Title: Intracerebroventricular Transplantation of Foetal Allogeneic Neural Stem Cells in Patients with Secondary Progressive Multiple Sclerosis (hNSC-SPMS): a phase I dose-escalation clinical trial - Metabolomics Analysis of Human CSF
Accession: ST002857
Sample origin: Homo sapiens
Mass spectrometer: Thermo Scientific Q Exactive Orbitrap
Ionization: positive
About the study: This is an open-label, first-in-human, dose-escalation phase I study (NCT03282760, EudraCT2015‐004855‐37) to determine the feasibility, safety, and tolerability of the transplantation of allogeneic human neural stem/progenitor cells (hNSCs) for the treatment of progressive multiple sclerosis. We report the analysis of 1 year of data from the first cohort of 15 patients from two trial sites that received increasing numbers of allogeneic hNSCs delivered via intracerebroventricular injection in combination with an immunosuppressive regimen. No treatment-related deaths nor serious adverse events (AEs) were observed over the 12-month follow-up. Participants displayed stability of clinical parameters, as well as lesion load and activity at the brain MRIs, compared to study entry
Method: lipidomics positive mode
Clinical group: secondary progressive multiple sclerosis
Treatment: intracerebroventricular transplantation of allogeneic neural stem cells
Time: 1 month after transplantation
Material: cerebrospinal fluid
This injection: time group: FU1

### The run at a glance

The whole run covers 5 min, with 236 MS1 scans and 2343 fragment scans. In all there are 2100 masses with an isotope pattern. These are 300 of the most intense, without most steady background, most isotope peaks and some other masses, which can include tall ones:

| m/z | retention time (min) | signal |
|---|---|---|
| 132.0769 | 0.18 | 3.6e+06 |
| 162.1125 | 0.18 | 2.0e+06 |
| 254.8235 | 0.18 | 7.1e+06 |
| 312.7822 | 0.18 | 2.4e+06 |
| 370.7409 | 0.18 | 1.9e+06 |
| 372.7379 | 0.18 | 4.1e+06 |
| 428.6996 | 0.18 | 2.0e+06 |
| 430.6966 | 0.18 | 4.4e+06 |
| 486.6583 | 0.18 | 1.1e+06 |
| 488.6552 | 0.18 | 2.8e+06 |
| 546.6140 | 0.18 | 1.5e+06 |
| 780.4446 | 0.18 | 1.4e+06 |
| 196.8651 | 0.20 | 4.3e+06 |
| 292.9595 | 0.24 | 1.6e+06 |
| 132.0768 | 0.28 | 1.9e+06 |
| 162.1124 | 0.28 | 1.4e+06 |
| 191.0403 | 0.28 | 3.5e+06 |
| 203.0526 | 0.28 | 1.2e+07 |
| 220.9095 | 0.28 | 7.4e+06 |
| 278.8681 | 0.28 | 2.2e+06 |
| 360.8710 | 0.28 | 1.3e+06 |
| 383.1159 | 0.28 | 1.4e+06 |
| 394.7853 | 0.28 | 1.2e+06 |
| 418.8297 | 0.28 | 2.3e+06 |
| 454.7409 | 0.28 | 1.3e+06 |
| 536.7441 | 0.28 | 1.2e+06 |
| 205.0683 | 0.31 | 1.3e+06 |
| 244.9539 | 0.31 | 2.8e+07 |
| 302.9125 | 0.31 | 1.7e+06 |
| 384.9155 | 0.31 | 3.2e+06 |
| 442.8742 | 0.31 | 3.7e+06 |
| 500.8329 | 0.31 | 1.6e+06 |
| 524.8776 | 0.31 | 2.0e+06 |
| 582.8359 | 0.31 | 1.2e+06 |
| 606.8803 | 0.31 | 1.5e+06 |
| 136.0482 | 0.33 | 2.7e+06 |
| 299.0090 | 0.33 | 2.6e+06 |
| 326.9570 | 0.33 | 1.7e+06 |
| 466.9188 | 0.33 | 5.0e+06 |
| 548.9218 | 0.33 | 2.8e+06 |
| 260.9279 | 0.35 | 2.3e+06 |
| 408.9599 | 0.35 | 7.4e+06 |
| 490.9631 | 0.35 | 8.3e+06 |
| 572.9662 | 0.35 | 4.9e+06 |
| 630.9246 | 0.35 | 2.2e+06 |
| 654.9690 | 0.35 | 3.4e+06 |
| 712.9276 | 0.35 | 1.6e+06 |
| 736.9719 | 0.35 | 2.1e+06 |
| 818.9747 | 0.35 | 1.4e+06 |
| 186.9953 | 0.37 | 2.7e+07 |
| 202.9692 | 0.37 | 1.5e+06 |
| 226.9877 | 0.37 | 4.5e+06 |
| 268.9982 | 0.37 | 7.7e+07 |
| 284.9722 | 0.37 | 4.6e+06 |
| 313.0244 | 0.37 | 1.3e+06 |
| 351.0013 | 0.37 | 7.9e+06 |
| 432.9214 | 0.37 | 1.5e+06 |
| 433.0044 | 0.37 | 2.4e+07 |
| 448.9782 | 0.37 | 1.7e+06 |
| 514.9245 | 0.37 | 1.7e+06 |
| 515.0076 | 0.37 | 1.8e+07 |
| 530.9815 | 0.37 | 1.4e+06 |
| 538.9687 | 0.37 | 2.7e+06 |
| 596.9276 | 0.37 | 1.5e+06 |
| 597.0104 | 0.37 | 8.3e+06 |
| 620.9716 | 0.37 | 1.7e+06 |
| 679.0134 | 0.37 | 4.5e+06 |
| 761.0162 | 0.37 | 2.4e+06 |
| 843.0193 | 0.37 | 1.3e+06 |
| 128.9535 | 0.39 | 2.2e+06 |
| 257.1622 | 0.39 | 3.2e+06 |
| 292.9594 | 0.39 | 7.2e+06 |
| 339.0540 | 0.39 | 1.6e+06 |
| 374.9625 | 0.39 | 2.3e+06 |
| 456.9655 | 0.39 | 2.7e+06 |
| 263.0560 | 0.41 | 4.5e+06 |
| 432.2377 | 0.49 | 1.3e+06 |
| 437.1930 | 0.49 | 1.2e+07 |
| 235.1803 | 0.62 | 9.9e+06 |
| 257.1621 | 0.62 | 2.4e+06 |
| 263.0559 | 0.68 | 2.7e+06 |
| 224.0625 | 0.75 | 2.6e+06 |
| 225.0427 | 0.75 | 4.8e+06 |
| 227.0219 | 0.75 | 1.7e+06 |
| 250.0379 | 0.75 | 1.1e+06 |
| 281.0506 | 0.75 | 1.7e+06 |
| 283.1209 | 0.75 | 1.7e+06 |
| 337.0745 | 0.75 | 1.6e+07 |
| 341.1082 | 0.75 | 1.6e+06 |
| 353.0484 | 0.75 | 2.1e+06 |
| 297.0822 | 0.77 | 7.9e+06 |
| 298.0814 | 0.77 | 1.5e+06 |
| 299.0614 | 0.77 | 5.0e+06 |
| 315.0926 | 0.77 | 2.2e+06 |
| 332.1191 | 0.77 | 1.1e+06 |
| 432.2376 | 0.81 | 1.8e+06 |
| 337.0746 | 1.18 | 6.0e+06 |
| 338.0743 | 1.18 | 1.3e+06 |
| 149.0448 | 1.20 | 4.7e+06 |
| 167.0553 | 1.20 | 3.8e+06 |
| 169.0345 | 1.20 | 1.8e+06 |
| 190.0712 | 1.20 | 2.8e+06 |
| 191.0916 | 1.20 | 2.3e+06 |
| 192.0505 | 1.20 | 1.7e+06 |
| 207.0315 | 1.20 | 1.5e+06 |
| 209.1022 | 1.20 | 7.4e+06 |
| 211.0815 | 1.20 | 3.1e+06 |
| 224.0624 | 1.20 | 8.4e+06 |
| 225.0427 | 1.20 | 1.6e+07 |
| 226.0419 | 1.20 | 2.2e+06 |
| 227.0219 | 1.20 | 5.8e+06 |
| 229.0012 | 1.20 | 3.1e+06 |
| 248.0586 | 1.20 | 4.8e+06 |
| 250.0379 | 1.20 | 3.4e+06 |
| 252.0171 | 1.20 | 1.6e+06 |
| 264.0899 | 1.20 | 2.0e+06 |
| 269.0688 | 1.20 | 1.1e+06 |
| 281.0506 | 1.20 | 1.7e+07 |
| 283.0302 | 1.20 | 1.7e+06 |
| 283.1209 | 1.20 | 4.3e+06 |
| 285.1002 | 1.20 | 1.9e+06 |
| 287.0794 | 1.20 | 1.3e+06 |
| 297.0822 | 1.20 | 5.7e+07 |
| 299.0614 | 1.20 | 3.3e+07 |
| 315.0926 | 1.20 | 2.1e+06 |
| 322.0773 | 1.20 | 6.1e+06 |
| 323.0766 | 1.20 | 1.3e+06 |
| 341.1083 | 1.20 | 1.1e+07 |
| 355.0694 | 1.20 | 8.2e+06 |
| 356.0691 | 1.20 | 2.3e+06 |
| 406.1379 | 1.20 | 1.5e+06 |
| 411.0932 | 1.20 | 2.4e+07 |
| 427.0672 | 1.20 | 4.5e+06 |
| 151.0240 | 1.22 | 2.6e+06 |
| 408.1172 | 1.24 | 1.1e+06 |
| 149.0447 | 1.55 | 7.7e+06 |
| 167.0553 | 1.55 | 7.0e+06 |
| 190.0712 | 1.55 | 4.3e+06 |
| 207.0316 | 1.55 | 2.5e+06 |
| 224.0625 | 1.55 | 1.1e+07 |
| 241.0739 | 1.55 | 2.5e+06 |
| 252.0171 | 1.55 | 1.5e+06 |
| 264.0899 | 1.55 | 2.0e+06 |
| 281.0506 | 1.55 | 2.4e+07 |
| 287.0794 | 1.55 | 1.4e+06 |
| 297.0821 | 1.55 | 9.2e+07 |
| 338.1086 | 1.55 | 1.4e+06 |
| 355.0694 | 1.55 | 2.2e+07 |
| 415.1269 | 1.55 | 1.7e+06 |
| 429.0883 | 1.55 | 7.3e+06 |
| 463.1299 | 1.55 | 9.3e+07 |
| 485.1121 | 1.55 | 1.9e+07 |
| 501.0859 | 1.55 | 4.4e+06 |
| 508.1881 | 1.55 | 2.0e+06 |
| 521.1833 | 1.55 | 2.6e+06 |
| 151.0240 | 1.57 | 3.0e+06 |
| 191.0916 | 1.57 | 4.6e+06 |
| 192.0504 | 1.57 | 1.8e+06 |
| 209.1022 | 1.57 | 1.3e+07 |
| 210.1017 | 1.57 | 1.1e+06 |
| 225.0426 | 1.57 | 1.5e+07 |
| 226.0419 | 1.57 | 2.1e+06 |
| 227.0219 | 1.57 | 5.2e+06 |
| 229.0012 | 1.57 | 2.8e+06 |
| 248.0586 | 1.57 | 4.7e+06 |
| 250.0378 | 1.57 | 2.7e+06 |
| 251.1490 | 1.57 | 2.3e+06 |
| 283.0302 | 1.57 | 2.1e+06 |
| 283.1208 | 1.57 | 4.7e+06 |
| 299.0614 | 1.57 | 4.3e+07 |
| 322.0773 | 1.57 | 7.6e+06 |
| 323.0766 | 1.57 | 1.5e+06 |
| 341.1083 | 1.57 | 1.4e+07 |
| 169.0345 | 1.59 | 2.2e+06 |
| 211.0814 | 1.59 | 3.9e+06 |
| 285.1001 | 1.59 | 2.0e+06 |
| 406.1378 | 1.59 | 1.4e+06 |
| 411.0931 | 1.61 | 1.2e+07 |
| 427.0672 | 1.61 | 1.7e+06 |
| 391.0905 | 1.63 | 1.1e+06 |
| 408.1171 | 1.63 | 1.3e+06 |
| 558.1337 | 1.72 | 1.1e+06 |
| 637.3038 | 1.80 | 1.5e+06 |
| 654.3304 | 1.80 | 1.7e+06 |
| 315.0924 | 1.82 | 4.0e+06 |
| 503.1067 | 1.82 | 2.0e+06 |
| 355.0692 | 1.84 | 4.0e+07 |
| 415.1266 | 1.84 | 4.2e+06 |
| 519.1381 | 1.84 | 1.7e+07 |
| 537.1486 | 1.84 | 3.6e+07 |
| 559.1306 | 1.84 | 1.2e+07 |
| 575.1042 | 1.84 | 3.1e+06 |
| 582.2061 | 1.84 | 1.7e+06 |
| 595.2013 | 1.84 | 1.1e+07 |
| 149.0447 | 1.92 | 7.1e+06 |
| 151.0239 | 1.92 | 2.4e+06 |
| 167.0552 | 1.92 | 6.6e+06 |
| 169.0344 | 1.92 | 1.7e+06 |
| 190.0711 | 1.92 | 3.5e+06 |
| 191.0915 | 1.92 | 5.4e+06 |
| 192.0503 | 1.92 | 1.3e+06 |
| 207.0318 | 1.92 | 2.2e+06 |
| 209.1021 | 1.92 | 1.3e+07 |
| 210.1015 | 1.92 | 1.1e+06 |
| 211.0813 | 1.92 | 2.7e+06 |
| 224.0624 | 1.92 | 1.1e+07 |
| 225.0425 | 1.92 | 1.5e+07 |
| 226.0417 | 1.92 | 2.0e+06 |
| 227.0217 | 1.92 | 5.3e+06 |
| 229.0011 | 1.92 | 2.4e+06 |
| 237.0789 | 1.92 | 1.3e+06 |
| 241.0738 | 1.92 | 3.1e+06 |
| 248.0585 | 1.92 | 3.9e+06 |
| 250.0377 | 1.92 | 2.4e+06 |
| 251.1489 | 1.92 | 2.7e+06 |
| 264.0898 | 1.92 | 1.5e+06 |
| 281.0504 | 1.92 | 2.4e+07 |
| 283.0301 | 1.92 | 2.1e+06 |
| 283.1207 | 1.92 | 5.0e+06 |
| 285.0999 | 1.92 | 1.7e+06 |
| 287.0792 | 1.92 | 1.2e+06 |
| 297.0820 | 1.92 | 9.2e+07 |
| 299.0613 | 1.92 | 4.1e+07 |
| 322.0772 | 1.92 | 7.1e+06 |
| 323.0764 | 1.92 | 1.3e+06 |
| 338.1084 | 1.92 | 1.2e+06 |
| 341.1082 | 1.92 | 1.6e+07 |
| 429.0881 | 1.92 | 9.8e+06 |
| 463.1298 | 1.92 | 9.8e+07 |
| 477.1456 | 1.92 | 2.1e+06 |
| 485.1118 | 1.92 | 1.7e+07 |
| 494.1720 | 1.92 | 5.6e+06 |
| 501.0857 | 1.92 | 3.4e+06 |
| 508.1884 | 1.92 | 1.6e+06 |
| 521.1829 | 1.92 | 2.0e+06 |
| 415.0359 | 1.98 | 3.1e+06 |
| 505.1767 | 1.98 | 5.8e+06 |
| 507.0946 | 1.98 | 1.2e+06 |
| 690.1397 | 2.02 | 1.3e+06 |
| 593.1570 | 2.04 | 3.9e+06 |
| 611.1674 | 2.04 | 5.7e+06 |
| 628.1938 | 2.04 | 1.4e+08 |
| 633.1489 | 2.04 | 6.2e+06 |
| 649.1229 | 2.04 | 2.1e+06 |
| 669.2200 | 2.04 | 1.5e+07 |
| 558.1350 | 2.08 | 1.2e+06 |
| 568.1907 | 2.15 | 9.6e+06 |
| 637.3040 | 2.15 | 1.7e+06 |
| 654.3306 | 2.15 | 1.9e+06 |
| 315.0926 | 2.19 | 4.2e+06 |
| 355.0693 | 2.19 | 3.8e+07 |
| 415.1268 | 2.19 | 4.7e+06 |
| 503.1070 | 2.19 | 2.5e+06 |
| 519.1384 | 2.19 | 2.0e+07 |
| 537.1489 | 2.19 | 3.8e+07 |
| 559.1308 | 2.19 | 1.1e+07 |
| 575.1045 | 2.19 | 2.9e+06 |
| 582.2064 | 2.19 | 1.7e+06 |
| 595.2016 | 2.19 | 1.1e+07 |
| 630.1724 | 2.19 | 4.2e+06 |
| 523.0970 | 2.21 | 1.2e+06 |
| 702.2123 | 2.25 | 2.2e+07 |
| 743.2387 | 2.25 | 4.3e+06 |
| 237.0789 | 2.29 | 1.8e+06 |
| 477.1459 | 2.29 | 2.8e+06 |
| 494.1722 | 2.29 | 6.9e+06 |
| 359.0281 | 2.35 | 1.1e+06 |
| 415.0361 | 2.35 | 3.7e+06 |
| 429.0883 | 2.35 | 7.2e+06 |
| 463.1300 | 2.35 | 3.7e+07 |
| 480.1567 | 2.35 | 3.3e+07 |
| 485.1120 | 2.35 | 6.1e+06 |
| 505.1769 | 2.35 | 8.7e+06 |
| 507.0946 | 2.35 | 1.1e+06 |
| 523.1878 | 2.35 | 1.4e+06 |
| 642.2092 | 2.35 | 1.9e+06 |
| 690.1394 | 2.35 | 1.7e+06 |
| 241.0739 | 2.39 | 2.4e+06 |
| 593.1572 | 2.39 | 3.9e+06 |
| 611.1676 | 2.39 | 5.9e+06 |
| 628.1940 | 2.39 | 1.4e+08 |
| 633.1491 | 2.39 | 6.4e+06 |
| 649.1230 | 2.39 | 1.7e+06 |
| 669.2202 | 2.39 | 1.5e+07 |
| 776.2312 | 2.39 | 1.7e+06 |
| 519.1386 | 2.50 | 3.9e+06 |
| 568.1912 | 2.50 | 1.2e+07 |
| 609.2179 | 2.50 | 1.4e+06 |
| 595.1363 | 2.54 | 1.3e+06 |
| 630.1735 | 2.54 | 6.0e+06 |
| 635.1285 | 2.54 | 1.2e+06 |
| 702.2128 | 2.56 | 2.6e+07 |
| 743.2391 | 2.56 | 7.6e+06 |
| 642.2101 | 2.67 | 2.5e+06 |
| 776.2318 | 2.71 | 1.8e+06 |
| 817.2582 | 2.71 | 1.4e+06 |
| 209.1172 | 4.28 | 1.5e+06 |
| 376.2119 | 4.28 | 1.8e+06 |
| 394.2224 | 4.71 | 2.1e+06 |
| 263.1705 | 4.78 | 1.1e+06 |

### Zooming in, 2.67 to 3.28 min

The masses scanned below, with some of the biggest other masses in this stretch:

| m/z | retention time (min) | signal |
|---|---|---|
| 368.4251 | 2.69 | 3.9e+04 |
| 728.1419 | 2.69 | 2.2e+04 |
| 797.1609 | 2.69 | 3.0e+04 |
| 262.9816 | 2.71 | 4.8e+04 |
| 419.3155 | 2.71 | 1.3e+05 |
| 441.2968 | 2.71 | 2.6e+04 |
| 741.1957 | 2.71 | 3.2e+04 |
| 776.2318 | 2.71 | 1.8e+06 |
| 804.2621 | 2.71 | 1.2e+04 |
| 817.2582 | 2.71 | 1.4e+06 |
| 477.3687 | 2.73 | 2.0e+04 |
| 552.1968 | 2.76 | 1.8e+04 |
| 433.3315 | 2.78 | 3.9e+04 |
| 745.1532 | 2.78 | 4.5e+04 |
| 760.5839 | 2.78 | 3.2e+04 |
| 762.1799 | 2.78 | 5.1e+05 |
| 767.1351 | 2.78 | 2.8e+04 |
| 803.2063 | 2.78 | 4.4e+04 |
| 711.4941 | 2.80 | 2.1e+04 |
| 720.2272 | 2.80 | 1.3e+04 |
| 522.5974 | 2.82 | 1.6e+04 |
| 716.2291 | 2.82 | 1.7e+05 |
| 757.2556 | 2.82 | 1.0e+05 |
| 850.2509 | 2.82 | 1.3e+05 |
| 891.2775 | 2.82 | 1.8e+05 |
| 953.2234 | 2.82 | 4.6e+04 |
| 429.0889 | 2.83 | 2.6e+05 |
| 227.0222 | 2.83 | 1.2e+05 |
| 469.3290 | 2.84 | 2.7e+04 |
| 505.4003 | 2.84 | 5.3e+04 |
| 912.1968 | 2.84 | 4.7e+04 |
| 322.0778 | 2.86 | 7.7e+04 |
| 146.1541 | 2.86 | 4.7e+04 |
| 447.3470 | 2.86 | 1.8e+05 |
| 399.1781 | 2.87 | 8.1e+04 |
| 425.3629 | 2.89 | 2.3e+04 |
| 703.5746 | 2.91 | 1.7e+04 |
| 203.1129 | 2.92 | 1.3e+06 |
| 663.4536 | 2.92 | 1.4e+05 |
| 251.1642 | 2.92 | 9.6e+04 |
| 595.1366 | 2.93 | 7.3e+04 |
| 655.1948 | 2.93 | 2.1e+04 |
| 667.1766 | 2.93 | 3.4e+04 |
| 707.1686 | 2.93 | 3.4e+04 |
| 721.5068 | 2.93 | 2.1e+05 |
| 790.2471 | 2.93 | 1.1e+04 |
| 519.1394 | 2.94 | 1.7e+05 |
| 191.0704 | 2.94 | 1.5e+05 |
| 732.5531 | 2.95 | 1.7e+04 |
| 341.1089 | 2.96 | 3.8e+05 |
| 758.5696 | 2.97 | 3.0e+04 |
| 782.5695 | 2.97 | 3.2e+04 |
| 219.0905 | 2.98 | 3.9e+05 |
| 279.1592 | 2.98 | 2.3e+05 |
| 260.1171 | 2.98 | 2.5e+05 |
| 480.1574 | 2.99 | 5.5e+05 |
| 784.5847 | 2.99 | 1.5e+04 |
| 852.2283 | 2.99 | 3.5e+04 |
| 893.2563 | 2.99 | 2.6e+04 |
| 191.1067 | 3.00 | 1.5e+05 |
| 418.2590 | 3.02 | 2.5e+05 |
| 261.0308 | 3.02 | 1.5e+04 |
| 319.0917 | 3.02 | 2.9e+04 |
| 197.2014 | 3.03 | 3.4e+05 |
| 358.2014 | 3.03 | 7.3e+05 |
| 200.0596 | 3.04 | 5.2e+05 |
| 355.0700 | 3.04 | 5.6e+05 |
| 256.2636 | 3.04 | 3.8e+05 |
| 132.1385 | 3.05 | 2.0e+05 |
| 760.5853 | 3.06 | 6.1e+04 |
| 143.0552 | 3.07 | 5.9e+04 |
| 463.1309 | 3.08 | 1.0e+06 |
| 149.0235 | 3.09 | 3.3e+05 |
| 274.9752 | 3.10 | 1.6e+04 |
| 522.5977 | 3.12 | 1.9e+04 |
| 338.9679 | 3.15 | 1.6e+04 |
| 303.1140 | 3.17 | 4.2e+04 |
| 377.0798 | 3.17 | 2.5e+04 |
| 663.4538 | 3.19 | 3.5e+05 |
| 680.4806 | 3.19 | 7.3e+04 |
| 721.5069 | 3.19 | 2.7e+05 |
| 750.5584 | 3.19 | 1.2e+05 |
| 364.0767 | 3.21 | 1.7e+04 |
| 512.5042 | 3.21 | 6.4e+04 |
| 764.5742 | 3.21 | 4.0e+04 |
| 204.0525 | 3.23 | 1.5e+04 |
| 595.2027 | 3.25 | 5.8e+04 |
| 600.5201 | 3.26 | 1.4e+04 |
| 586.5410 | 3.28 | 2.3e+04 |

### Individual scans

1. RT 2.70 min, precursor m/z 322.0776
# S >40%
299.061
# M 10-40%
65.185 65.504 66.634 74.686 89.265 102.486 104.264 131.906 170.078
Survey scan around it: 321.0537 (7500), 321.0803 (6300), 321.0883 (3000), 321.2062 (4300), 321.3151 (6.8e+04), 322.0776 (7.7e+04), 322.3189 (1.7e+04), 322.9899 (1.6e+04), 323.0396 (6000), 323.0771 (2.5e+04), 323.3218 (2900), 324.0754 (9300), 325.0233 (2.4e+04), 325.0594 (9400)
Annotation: Reads as siloxane background ion. A better scan would help confirm this. (p = 0.93)

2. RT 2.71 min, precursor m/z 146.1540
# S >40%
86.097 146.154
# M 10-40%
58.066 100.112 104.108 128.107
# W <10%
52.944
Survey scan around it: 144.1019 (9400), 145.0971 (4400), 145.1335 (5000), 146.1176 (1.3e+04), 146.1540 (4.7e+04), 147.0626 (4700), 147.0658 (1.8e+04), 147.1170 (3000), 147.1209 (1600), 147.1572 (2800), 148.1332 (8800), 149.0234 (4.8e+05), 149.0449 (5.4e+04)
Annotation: Likely formula C8H19NO ([M+H]+, ion C8H20NO+). (p = 0.88). Class: Organonitrogen compounds.
Annotated peaks: 58.066 = C3H8N+ (C5H12O lost); 86.097 = C5H12N+ (C3H8O lost); 100.112 = C6H14N+ (C2H6O lost); 104.108 = C5H14NO+ (C3H6 lost); 146.154 = C8H20NO+ (precursor)
Structure candidates for C8H19NO [M+H]+, most likely first: N-ethyl-N-propylpropan-1-amine oxide, CCC[N+]([O-])(CC)CCC: 0.31; CCCC[N+](C)([O-])CCC (in silico): 0.06; other: 0.63

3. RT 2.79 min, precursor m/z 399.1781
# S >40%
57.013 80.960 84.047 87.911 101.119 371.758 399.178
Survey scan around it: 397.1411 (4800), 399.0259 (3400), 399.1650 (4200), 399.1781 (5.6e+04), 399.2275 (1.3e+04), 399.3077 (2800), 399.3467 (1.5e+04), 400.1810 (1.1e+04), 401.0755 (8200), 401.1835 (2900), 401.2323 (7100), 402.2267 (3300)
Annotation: Composition C21H28NaO6+; not identified further. Another ion of the same compound would help confirm this. Much of the strong signal is not assigned to this ion.

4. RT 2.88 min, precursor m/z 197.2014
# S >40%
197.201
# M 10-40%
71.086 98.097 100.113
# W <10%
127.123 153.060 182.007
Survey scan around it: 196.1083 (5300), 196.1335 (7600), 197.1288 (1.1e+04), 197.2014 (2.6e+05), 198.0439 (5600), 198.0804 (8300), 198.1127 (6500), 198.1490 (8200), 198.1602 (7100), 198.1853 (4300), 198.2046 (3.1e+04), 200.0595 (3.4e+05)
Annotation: Composition C12H25N2+; not identified further. (p = 0.99).
Annotated peaks: 71.086 = C5H11+; 98.097 = C6H12N+ (C6H13N lost); 100.113 = C6H14N+ (C6H11N lost); 127.123 = C7H15N2+ (C5H10 lost); 197.201 = C12H25N2+ (precursor)

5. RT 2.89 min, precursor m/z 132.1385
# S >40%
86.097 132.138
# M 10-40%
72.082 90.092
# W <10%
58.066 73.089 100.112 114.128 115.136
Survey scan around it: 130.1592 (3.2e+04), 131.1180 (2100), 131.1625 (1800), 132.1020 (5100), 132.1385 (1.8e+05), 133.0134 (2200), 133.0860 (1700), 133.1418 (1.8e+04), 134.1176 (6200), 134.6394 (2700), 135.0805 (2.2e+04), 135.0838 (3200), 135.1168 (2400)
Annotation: Composition C7H18NO+; not identified further. (p = 1.00).
Annotated peaks: 58.066 = C3H8N+ (C4H10O lost); 72.082 = C4H10N+ (C3H8O lost); 86.097 = C5H12N+ (C2H6O lost); 90.092 = C4H12NO+ (C3H6 lost); 100.112 = C6H14N+ (CH4O lost); 114.128 = C7H16N+ (H2O lost); 132.138 = C7H18NO+ (precursor)

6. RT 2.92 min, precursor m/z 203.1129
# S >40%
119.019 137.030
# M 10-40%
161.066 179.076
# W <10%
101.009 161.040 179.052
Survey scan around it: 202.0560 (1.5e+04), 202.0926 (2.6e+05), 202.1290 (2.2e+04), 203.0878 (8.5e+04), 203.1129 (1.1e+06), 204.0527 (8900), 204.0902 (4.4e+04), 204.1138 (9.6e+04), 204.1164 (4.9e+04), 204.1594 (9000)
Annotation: Probably not a sample metabolite as such: magnesium adduct ion, MgC8H19O4+. (p = 0.80)

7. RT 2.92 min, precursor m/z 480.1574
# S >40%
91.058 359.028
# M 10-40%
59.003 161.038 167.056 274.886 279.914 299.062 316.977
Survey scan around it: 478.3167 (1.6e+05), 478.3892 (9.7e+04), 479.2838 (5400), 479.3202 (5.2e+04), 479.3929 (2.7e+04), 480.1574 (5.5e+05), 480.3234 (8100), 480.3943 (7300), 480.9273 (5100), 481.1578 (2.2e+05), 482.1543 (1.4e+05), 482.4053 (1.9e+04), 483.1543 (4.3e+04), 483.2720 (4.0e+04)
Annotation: Reads as siloxane background ion. (p = 0.95)

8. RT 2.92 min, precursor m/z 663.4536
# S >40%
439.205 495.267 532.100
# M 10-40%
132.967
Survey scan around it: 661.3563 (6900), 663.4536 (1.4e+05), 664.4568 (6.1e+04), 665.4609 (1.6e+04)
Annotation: [M+H]+ of C42H63O4P; best candidate, uncertain: Tris(2,4-di-tert-butylphenyl)phosphate, CC(C)(C)c1ccc(OP(=O)(Oc2ccc(C(C)(C)C)cc2C(C)(C)C)Oc2ccc(C(C)(C)C)cc2C(C)(C)C)c(C(C)(C)C)c1. (p = 0.51).
Annotated peaks: 439.205 = C26H32O4P+; 495.267 = C30H40O4P+
Structure candidates for C42H63O4P [M+H]+, most likely first: Tris(2,4-di-tert-butylphenyl)phosphate, CC(C)(C)c1ccc(OP(=O)(Oc2ccc(C(C)(C)C)cc2C(C)(C)C)Oc2ccc(C(C)(C)C)cc2C(C)(C)C)c(C(C)(C)C)c1: 0.51; other: 0.49

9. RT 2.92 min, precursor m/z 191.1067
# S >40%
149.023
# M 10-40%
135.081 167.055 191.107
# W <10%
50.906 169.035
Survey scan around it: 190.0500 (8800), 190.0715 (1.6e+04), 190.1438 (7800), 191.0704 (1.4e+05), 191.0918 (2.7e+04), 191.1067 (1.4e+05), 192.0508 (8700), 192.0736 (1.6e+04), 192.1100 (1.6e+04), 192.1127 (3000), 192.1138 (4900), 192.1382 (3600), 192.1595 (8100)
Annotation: Composition C12H15O2+; not identified further. Another ion of the same compound would help confirm this. Much of the strong signal is not assigned to this ion. The spectrum may be mixed.

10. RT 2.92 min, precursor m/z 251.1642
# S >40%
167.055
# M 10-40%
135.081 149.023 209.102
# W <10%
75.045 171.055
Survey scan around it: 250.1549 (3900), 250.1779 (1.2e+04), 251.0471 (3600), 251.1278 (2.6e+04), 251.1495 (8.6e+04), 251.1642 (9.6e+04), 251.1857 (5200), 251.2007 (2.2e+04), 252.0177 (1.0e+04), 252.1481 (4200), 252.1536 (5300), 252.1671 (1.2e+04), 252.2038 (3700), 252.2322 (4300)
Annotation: Ion formula probably C15H23O3+. The call may need more than this one scan. Much of the strong signal is not assigned to this ion. The spectrum may be mixed.

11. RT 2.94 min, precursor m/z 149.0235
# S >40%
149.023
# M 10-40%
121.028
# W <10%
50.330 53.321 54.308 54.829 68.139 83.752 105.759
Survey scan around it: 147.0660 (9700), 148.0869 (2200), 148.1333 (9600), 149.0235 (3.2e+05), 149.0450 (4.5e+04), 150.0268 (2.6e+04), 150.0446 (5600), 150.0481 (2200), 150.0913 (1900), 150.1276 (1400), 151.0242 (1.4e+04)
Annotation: Composition C8H5O3+; not identified further. A better scan would help confirm this. (p = 0.98).
Annotated peaks: 121.028 = C7H5O2+ (CO lost); 149.023 = C8H5O3+ (precursor)

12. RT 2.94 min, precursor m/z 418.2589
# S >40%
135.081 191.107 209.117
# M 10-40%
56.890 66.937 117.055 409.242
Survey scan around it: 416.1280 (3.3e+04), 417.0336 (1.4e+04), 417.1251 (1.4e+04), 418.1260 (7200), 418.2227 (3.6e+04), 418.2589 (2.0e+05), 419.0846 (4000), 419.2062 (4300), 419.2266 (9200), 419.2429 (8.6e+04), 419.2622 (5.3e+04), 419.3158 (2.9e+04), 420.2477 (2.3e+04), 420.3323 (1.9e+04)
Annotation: Likely formula C24H32O5 ([M+NH4]+, ion C24H36NO5+). (p = 0.96).
Annotated peaks: 117.055 = C5H9O3+; 135.081 = C9H11O+; 191.107 = C12H15O2+; 209.117 = C12H17O3+
Structure candidates for C24H32O5 [M+NH4]+, most likely first: CCCOCC(O)COc1ccc(C(C)(C)c2ccc(OCC3CO3)cc2)cc1: 0.27; CC(C)OCC(O)COc1ccc(C(C)(C)c2ccc(OCC3CO3)cc2)cc1 (in silico): 0.16; other: 0.57

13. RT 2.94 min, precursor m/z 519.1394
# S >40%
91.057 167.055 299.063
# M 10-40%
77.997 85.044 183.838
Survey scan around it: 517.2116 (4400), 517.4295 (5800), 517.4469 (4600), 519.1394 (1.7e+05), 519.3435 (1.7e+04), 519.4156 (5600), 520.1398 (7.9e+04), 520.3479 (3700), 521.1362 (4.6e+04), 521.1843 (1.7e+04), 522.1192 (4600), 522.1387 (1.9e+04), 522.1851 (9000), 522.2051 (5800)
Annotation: Reads as siloxane background ion. (p = 0.95)

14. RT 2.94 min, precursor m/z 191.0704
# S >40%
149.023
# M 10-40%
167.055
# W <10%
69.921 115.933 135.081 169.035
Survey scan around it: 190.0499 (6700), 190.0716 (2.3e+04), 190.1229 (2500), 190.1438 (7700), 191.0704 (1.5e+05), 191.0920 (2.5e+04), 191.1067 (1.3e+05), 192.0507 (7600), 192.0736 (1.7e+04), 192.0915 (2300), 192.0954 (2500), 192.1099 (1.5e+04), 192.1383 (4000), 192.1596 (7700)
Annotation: Composition C11H11O3+; not identified further. (p = 0.99).
Annotated peaks: 135.081 = C9H11O+ (C2O2 lost); 149.023 = C8H5O3+ (C3H6 lost)
Structure candidates for C11H12O4 [M+H-H2O]+, most likely first: 2-propoxycarbonylbenzoic acid, CCCOC(=O)c1ccccc1C(=O)O: 0.40; other: 0.60

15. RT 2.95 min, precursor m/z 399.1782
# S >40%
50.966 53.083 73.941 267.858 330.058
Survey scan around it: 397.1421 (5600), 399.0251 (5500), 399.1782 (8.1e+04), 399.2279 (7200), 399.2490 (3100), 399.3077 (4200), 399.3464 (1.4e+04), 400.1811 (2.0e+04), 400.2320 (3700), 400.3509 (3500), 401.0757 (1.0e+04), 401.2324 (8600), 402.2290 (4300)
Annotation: Ion formula probably C21H28NaO6+. Another ion of the same compound would help confirm this. Much of the strong signal is not assigned to this ion.

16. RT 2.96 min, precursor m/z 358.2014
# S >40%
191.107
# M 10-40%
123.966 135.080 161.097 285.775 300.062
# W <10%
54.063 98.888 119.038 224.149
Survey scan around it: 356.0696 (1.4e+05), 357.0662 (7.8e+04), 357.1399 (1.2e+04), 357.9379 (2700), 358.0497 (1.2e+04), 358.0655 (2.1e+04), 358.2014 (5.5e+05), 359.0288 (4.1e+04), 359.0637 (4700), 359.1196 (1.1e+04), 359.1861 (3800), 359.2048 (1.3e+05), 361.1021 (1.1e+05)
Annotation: [M+NH4]+ of C21H24O4; best candidate, uncertain: Bisphenol A diglycidyl ether, CC(C)(c1ccc(OCC2CO2)cc1)c1ccc(OCC2CO2)cc1. (p = 0.68). Class: Benzene and substituted derivatives.
Annotated peaks: 135.080 = C9H11O+; 161.097 = C11H13O+; 191.107 = C12H15O2+
Structure candidates for C21H24O4 [M+NH4]+, most likely first: Bisphenol A diglycidyl ether, CC(C)(c1ccc(OCC2CO2)cc1)c1ccc(OCC2CO2)cc1: 0.68; other: 0.32

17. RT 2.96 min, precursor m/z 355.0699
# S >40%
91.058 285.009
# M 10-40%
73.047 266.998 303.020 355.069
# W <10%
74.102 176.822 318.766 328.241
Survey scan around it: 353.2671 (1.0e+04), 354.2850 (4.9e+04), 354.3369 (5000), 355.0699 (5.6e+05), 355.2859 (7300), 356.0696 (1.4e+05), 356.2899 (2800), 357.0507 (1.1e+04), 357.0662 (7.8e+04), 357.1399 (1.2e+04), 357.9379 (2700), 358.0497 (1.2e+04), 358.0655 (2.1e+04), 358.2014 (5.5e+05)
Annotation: Reads as siloxane background ion. (p = 0.95)

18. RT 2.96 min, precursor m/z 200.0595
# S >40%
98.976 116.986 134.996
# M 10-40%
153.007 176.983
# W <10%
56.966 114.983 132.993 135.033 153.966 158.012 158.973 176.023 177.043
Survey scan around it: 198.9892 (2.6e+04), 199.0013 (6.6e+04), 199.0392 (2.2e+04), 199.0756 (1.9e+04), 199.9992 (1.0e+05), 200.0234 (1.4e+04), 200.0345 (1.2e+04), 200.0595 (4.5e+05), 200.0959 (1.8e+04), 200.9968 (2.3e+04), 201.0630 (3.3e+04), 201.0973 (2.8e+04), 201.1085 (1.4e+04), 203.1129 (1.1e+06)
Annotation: Probably not a sample metabolite as such: calcium adduct ion, CaC8H13N2Na+. (p = 0.68)

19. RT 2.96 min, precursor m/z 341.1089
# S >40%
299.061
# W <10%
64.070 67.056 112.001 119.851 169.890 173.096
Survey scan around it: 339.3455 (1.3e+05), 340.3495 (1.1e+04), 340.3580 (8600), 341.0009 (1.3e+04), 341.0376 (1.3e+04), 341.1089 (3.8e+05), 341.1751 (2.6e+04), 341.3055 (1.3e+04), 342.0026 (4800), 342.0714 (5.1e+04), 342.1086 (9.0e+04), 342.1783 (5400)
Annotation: Reads as siloxane background ion. A better scan would help confirm this. (p = 0.93)

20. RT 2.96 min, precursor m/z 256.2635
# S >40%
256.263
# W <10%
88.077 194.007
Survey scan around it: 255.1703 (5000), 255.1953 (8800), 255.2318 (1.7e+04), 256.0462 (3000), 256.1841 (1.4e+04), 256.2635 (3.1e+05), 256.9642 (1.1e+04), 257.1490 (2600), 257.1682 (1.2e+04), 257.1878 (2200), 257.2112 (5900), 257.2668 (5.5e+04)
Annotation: Composition C16H34NO+; not identified further. A better scan would help confirm this. (p = 0.96).
Annotated peaks: 88.077 = C4H10NO+; 256.263 = C16H34NO+ (precursor)
Structure candidates for C16H33NO [M+H]+, most likely first: N-tetradecylacetamide, CCCCCCCCCCCCCCNC(C)=O: 0.20; Palmitamide, CCCCCCCCCCCCCCCC(N)=O: 0.08; N-(12-methyltridecyl)acetamide, CC(=O)NCCCCCCCCCCCC(C)C: 0.08; N-dodecylbutanamide, CCCCCCCCCCCCNC(=O)CCC: 0.04; other: 0.60

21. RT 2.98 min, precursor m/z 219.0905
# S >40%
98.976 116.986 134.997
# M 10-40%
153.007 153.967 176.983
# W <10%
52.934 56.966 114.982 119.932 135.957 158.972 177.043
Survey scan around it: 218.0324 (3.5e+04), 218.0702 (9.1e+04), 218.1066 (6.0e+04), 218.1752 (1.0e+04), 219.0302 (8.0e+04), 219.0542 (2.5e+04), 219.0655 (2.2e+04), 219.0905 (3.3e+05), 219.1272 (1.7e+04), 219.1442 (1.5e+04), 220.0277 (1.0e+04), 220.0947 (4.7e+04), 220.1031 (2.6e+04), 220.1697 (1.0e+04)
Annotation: Probably not a sample metabolite as such: calcium adduct ion, CaC8H19O4+. (p = 0.91)

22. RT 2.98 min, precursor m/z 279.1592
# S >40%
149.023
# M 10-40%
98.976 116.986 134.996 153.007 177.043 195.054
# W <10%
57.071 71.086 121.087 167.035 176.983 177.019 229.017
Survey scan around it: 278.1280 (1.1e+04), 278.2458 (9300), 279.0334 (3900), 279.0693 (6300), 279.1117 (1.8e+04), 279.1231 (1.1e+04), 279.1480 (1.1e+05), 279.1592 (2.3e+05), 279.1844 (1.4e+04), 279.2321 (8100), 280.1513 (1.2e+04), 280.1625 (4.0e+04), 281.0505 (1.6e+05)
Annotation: [M+H]+ of C16H22O4; best candidate, uncertain: MEHP, CCCCC(CC)COC(=O)c1ccccc1C(=O)O. Much of the strong signal is not assigned to this ion.

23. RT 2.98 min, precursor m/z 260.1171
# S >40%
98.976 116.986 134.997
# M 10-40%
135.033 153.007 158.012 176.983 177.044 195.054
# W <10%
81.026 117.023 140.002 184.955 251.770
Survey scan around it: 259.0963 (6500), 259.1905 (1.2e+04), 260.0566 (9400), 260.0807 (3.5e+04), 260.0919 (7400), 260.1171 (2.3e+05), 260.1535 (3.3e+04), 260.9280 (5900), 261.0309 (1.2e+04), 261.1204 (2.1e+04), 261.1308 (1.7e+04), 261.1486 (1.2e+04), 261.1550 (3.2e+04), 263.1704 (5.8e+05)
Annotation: Probably not a sample metabolite as such: calcium adduct ion, CaC10H22NO4+. (p = 0.93)

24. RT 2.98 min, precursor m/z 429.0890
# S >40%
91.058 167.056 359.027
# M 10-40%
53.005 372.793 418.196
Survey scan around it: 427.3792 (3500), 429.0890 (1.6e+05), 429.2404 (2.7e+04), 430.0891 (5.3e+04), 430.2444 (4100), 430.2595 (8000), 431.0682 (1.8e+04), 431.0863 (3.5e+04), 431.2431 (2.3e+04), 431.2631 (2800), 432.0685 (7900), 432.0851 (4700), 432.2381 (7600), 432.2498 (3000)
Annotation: Reads as siloxane background ion. A better scan would help confirm this. (p = 0.93)

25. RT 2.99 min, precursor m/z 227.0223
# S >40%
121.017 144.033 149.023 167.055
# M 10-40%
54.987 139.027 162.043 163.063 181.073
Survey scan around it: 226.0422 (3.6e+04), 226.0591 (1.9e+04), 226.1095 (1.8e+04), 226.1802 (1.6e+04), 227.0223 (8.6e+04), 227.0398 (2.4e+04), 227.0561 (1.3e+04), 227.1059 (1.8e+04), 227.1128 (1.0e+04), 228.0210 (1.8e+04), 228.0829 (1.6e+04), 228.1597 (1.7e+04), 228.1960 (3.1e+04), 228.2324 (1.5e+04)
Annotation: Reads as siloxane background ion. A better scan would help confirm this. (p = 0.93) The spectrum may be mixed.

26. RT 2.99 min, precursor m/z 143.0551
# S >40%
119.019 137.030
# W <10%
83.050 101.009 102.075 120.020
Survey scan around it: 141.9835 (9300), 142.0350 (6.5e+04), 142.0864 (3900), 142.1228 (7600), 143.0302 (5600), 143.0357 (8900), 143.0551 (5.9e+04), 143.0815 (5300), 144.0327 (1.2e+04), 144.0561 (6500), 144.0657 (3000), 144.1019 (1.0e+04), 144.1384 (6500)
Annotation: Probably not a sample metabolite as such: magnesium adduct ion, MgC5H11O3+. (p = 0.75)

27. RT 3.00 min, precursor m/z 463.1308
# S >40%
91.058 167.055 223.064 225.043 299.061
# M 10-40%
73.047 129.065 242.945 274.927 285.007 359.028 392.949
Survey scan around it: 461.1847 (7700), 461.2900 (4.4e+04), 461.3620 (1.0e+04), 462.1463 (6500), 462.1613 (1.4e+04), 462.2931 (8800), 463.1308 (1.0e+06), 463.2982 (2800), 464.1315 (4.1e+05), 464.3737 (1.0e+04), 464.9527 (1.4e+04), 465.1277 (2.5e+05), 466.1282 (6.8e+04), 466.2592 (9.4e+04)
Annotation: Reads as siloxane background ion. (p = 0.90)

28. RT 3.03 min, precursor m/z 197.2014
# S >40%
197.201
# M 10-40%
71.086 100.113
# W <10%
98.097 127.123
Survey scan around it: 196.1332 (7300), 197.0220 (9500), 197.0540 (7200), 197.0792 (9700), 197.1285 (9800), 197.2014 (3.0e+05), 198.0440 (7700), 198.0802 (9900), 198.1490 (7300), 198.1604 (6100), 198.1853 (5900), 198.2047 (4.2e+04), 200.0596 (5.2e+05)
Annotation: Composition C12H25N2+; not identified further. (p = 0.99).
Annotated peaks: 71.086 = C5H11+; 98.097 = C6H12N+ (C6H13N lost); 100.113 = C6H14N+ (C6H11N lost); 127.123 = C7H15N2+ (C5H10 lost); 197.201 = C12H25N2+ (precursor)

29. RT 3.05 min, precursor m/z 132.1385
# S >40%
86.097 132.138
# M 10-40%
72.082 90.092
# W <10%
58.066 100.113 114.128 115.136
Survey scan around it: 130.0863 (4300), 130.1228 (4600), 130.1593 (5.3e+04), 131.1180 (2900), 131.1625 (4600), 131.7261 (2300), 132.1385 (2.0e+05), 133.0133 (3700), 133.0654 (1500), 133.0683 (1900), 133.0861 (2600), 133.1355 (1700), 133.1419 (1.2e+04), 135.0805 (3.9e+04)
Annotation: Likely formula C7H17NO ([M+H]+, ion C7H18NO+). (p = 0.79).
Annotated peaks: 58.066 = C3H8N+ (C4H10O lost); 72.082 = C4H10N+ (C3H8O lost); 86.097 = C5H12N+ (C2H6O lost); 90.092 = C4H12NO+ (C3H6 lost); 100.113 = C6H14N+ (CH4O lost); 114.128 = C7H16N+ (H2O lost); 132.138 = C7H18NO+ (precursor)
Structure candidates for C7H17NO [M+H]+, most likely first: N-methyl-N-propylpropan-1-amine oxide, CCC[N+](C)([O-])CCC (in silico): 0.13; other: 0.87

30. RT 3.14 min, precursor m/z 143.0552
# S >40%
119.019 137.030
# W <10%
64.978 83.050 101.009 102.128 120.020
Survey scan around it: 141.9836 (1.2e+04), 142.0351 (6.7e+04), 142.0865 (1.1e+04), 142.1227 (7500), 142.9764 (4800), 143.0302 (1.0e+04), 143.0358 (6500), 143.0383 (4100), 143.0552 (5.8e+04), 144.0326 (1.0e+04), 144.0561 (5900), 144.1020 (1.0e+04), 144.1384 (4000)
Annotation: Probably not a sample metabolite as such: magnesium adduct ion, MgC5H11O3+. (p = 0.75)

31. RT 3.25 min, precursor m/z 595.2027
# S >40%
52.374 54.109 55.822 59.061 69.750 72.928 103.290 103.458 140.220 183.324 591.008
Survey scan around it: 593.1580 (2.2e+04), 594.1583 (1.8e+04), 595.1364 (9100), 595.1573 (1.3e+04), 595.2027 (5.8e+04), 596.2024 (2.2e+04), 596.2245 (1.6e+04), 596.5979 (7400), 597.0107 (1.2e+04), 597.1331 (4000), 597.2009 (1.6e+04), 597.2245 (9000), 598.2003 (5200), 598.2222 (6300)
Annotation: Ion formula probably C28H28N8NaO6+. Much of the strong signal is not assigned to this ion.

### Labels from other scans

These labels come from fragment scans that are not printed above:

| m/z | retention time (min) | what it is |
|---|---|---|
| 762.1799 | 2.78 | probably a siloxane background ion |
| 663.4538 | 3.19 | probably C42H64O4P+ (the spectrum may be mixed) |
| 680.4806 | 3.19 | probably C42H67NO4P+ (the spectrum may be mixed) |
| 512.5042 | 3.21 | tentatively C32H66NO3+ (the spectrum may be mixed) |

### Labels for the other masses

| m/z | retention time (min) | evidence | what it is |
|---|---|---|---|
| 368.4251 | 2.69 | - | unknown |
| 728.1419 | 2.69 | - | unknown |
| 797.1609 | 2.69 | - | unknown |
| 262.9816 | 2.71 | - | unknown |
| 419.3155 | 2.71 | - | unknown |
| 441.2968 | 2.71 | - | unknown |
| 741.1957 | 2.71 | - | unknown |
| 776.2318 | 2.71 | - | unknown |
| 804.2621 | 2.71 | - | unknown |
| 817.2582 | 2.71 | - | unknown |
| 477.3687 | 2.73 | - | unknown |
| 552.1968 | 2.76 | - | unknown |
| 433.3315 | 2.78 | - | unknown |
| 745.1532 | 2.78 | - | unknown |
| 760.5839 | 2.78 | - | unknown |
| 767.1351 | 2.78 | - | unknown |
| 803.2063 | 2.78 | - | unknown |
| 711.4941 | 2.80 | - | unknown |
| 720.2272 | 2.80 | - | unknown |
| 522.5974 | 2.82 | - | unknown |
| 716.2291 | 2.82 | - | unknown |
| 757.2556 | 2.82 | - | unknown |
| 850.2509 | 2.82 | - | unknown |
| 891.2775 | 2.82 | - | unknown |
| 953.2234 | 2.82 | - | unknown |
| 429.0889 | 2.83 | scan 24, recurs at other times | probably a siloxane background ion (perhaps background, or a peak's tail) |
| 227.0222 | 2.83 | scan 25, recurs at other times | probably a siloxane background ion (perhaps background, or a peak's tail) |
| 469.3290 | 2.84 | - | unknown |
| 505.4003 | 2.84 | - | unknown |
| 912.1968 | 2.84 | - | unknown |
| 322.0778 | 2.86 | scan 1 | probably a siloxane background ion |
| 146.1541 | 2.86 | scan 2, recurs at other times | probably C8H19NO [M+H]+ (perhaps background, or a peak's tail) |
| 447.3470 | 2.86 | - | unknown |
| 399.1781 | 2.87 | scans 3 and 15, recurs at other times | probably C21H28NaO6+ (the spectrum may be mixed) (perhaps background, or a peak's tail) |
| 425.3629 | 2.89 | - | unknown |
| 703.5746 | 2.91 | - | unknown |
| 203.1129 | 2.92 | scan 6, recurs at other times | probably a magnesium adduct ion (perhaps background, or a peak's tail) |
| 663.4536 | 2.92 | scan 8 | tentatively Tris(2,4-di-tert-butylphenyl)phosphate, C42H63O4P [M+H]+, usually a lab contaminant |
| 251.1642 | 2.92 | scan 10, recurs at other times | tentatively C15H23O3+ (the spectrum may be mixed) (perhaps background, or a peak's tail) |
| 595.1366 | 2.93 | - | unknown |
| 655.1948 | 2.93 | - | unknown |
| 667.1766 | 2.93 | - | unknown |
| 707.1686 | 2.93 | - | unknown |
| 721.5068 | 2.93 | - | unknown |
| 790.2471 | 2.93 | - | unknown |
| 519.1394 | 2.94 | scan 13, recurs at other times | probably a siloxane background ion (perhaps background, or a peak's tail) |
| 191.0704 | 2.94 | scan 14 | C11H11O3+ |
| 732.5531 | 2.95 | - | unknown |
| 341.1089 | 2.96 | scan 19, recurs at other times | probably a siloxane background ion (perhaps background, or a peak's tail) |
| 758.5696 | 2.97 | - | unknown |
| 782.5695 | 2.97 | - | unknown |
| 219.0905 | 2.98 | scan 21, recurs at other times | probably a calcium adduct ion (perhaps background, or a peak's tail) |
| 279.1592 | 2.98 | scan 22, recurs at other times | tentatively MEHP, C16H22O4 [M+H]+ (the spectrum may be mixed), usually a lab contaminant (perhaps background, or a peak's tail) |
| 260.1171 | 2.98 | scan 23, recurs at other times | probably a calcium adduct ion (perhaps background, or a peak's tail) |
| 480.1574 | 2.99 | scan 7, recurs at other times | probably a siloxane background ion (perhaps background, or a peak's tail) |
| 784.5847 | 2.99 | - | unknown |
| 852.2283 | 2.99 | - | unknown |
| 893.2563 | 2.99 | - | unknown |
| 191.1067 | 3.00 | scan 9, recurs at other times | probably C12H15O2+ (the spectrum may be mixed) (perhaps background, or a peak's tail) |
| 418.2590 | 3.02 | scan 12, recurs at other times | probably C24H32O5 [M+NH4]+ (perhaps background, or a peak's tail) |
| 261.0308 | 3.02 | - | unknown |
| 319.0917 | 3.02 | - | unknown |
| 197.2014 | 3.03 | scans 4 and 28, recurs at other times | C12H25N2+ (perhaps background, or a peak's tail) |
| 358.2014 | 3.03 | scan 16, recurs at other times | tentatively Bisphenol A diglycidyl ether, C21H24O4 [M+NH4]+, usually a lab contaminant (perhaps background, or a peak's tail) |
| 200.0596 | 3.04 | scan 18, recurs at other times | probably a calcium adduct ion (perhaps background, or a peak's tail) |
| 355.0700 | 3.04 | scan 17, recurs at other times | probably a siloxane background ion (perhaps background, or a peak's tail) |
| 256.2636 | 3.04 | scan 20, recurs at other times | probably C16H34NO+ (perhaps background, or a peak's tail) |
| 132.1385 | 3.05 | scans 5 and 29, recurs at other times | probably C7H17NO [M+H]+ (perhaps background, or a peak's tail) |
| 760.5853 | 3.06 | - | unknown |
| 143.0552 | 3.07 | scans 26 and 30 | probably a magnesium adduct ion |
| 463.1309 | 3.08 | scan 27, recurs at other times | probably a siloxane background ion (perhaps background, or a peak's tail) |
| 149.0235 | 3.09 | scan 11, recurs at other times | probably C8H5O3+ (perhaps background, or a peak's tail) |
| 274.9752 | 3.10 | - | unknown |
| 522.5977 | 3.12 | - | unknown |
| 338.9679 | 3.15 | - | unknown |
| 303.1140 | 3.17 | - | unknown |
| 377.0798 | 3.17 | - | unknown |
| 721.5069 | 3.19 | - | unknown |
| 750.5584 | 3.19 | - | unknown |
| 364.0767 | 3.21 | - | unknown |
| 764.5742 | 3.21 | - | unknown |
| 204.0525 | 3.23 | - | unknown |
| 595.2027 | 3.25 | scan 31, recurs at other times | tentatively C28H28N8NaO6+ (the spectrum may be mixed) (perhaps background, or a peak's tail) |
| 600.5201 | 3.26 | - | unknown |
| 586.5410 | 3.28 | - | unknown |